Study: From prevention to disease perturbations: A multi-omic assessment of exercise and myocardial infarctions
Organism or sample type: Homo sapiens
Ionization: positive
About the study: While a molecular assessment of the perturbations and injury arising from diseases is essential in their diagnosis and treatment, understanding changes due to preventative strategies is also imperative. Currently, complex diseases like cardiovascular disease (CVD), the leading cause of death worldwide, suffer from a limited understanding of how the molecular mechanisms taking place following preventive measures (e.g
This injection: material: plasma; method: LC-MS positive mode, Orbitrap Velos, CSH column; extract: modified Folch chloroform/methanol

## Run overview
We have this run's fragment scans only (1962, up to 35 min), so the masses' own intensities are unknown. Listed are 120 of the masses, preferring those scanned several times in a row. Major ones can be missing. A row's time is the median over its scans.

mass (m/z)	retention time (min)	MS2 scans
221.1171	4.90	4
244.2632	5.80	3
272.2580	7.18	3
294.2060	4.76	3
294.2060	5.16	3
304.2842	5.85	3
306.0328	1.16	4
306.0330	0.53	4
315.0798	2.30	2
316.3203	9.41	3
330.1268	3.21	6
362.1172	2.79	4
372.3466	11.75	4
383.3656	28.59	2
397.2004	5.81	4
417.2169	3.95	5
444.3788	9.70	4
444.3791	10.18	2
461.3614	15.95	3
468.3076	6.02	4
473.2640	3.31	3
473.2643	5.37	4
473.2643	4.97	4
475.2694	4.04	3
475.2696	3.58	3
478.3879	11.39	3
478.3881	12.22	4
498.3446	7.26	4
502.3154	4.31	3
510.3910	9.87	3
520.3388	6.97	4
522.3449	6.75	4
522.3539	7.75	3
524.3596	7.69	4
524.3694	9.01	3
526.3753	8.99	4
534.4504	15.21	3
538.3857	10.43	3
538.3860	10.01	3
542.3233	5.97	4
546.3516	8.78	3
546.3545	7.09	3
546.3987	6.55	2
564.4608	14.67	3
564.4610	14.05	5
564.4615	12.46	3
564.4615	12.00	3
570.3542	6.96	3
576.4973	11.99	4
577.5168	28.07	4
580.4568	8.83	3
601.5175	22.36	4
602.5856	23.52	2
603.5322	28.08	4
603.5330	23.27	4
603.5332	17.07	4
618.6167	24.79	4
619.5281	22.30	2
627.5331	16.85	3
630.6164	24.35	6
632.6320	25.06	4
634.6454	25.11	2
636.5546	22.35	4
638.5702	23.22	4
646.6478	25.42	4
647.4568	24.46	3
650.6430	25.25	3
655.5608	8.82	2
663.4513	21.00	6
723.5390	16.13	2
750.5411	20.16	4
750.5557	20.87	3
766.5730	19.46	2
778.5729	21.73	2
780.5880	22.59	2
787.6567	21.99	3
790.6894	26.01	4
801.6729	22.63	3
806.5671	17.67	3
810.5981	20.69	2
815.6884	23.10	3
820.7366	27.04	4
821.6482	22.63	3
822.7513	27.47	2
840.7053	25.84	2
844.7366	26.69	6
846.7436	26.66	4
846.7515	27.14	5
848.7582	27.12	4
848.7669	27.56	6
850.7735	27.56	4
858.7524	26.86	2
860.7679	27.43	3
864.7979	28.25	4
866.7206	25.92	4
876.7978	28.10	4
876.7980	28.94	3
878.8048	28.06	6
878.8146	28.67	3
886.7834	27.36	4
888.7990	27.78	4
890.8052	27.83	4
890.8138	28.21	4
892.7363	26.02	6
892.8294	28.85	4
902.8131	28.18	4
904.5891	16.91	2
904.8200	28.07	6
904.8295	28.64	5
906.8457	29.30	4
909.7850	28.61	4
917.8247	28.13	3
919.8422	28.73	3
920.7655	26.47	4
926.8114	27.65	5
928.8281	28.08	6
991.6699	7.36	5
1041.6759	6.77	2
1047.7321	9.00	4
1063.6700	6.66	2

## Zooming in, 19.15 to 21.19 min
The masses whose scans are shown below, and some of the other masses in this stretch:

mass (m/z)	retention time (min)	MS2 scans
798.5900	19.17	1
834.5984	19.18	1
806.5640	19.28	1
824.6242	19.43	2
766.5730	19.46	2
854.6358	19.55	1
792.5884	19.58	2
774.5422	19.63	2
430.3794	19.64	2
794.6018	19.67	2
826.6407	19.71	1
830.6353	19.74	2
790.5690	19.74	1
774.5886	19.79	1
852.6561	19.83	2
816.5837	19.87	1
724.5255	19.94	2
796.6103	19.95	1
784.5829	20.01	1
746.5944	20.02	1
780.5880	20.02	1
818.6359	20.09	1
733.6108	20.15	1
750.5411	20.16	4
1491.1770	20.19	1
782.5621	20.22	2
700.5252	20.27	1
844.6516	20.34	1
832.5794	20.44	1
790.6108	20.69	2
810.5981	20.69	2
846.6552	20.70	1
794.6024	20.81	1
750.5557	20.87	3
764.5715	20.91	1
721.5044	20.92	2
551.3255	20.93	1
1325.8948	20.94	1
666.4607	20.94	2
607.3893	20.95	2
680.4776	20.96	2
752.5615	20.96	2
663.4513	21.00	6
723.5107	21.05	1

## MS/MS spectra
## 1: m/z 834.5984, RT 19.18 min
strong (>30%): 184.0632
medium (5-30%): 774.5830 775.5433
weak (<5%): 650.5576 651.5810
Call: Best ion formula, uncertain: C48H85NO8P+. This scan alone may not settle the call.

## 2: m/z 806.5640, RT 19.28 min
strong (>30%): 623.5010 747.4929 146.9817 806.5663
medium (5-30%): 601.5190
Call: Probably PC 36:3, C44H82NO8P, as [M+Na]+.
Assigned peaks: 806.5663 C44H82NNaO8P+ precursor; 747.4929 C41H73NaO8P+ (C3H9N lost); 601.5190 C39H69O4+; 146.9817 C2H5NaO4P+

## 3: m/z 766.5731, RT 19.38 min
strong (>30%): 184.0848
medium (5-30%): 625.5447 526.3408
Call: Best ion formula, uncertain: C44H81NO7P+. Class: Glycerophospholipids. This scan alone may not settle the call.
Assigned peaks: 526.3408 C29H51O6P+•

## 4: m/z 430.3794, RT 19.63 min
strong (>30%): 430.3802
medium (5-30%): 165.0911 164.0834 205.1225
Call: Fragments with one fitting formula: 165.0911 C10H13O2+. Formula candidates: C25H53NO2P+, score 0.11.

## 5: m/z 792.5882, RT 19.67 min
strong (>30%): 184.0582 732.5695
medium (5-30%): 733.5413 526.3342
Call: Best ion formula, uncertain: C46H83NO7P+.

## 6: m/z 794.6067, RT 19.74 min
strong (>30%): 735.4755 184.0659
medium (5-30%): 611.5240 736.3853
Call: Best ion formula, uncertain: C46H85NO7P+. This scan alone may not settle the call.

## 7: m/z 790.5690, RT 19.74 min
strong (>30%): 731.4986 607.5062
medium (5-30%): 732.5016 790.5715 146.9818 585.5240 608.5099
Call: Ion C44H82NNaO7P+, likely [M+Na]+ of C44H82NO7P; structure open. Class: Glycerophospholipids.
Assigned peaks: 790.5715 C44H82NNaO7P+ precursor; 731.4986 C41H73NaO7P+ (C3H9N lost); 585.5240 C39H69O3+; 146.9818 C2H5NaO4P+

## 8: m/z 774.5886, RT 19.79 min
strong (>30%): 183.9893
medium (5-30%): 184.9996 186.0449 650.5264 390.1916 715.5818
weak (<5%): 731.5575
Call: Best ion formula, uncertain: C46H80NO8+. This scan alone may not settle the call.

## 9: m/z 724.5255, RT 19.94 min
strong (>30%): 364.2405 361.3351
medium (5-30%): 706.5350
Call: Best ion formula, uncertain: C41H75NO7P+. Class: Glycerophospholipids. This scan alone may not settle the call.
Assigned peaks: 361.3351 C24H43NO+•

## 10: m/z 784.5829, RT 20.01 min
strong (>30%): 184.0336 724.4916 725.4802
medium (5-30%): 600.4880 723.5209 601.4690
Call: Best ion formula, uncertain: C44H83NO8P+. This scan alone may not settle the call. Some main peaks are unassigned, so the spectrum may be mixed.

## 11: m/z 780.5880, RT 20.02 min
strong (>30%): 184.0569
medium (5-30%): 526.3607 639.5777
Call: Best ion formula, uncertain: C45H83NO7P+.

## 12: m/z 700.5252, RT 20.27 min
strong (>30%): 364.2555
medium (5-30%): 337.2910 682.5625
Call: Best ion formula, uncertain: C39H75NO7P+. This scan alone may not settle the call.

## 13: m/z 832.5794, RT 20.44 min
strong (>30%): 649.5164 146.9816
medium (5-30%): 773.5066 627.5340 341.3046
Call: A weak lead: PC 38:4, C46H84NO8P, [M+Na]+.
Assigned peaks: 773.5066 C43H75NaO8P+ (C3H9N lost); 341.3046 C21H41O3+; 146.9816 C2H5NaO4P+

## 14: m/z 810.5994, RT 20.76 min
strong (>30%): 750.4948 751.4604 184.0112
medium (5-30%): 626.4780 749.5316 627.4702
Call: Best ion formula, uncertain: C46H85NO8P+. Some main peaks are unassigned, so the spectrum may be mixed.

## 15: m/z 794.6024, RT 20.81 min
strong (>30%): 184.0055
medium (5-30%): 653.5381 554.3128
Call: Best ion formula, uncertain: C46H85NO7P+. This scan alone may not settle the call.

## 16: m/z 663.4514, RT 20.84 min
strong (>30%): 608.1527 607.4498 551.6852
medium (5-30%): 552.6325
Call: The ion is C42H64O4P+. This scan alone may not settle the call. Some main peaks are unassigned, so the spectrum may be mixed.

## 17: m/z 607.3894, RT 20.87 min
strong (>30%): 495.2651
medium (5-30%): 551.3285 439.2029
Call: Ion C38H56O4P+, likely [M+H]+ of C38H55O4P; structure open. Class: Organic phosphoric acids and derivatives.
Chance of each structure for C38H55O4P [M+H]+: CC(C)(C)c1ccc(OP(=O)(Oc2ccc(C(C)(C)C)cc2C(C)(C)C)Oc2ccc(C(C)(C)C)cc2C(C)(C)C)cc1 (in silico) (0.16); (2-tert-butylphenyl) bis(2,4-ditert-butylphenyl) phosphate, CC(C)(C)c1ccc(OP(=O)(Oc2ccccc2C(C)(C)C)Oc2ccc(C(C)(C)C)cc2C(C)(C)C)c(C(C)(C)C)c1 (0.04); other (0.80)
Assigned peaks: 551.3285 C34H48O4P+ (C4H8 lost); 495.2651 C30H40O4P+; 439.2029 C26H32O4P+

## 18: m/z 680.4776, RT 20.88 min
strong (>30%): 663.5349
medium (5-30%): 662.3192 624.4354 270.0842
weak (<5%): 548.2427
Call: Best ion formula, uncertain: C42H67NO4P+. Another ion of the same compound would help confirm this. Some main peaks are unassigned, so the spectrum may be mixed.

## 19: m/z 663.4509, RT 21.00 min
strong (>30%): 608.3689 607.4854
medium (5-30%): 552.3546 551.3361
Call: The ion is C42H64O4P+. This scan alone may not settle the call. Some main peaks are unassigned, so the spectrum may be mixed.

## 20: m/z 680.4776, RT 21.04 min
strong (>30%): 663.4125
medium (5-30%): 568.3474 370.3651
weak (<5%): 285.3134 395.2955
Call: Best ion formula, uncertain: C42H67NO4P+. Another ion of the same compound would help confirm this. Some main peaks are unassigned, so the spectrum may be mixed.

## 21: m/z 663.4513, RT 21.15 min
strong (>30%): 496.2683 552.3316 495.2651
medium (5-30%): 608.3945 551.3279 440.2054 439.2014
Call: [M+H]+ of C42H63O4P, probably Tris(2,4-di-tert-butylphenyl)phosphate, CC(C)(C)c1ccc(OP(=O)(Oc2ccc(C(C)(C)C)cc2C(C)(C)C)Oc2ccc(C(C)(C)C)cc2C(C)(C)C)c(C(C)(C)C)c1.

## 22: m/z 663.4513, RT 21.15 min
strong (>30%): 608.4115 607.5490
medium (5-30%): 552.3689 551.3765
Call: [M+H]+ of C42H63O4P, probably Tris(2,4-di-tert-butylphenyl)phosphate, CC(C)(C)c1ccc(OP(=O)(Oc2ccc(C(C)(C)C)cc2C(C)(C)C)Oc2ccc(C(C)(C)C)cc2C(C)(C)C)c(C(C)(C)C)c1. Class: Organic phosphoric acids and derivatives. This scan alone may not settle the call.
Chance of each structure for C42H63O4P [M+H]+: Tris(2,4-di-tert-butylphenyl)phosphate, CC(C)(C)c1ccc(OP(=O)(Oc2ccc(C(C)(C)C)cc2C(C)(C)C)Oc2ccc(C(C)(C)C)cc2C(C)(C)C)c(C(C)(C)C)c1 (0.78); other (0.22)

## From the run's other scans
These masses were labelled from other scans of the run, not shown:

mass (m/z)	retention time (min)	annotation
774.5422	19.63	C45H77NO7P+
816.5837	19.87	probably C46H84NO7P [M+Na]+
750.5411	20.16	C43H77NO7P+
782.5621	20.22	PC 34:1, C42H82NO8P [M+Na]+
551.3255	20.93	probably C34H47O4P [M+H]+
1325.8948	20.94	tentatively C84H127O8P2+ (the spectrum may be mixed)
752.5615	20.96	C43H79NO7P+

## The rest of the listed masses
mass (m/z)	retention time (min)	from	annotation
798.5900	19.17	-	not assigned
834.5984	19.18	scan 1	tentatively C48H85NO8P+
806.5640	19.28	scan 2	likely PC 36:3, C44H82NO8P [M+Na]+
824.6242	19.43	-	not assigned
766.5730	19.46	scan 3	tentatively C44H81NO7P+
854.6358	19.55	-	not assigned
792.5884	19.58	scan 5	tentatively C46H83NO7P+
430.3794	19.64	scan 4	not assigned
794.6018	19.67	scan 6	tentatively C46H85NO7P+
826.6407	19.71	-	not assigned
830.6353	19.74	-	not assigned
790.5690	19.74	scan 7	probably C44H82NO7P [M+Na]+
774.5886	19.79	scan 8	tentatively C46H80NO8+
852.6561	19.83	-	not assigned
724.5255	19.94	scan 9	tentatively C41H75NO7P+
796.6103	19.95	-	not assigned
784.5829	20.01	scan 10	tentatively C44H83NO8P+ (the spectrum may be mixed)
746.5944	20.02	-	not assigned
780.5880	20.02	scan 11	tentatively C45H83NO7P+
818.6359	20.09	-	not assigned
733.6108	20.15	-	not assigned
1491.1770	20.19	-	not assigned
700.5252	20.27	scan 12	tentatively C39H75NO7P+
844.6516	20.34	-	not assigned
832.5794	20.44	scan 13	tentatively PC 38:4, C46H84NO8P [M+Na]+
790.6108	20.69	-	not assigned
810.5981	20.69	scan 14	tentatively C46H85NO8P+ (the spectrum may be mixed)
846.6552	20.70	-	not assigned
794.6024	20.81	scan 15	tentatively C46H85NO7P+
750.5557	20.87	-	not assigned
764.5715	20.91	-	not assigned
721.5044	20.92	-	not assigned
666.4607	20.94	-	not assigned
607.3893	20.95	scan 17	probably C38H55O4P [M+H]+
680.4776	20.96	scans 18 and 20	tentatively C42H67NO4P+ (the spectrum may be mixed)
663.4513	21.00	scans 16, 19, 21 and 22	likely Tris(2,4-di-tert-butylphenyl)phosphate, C42H63O4P [M+H]+, usually a lab contaminant
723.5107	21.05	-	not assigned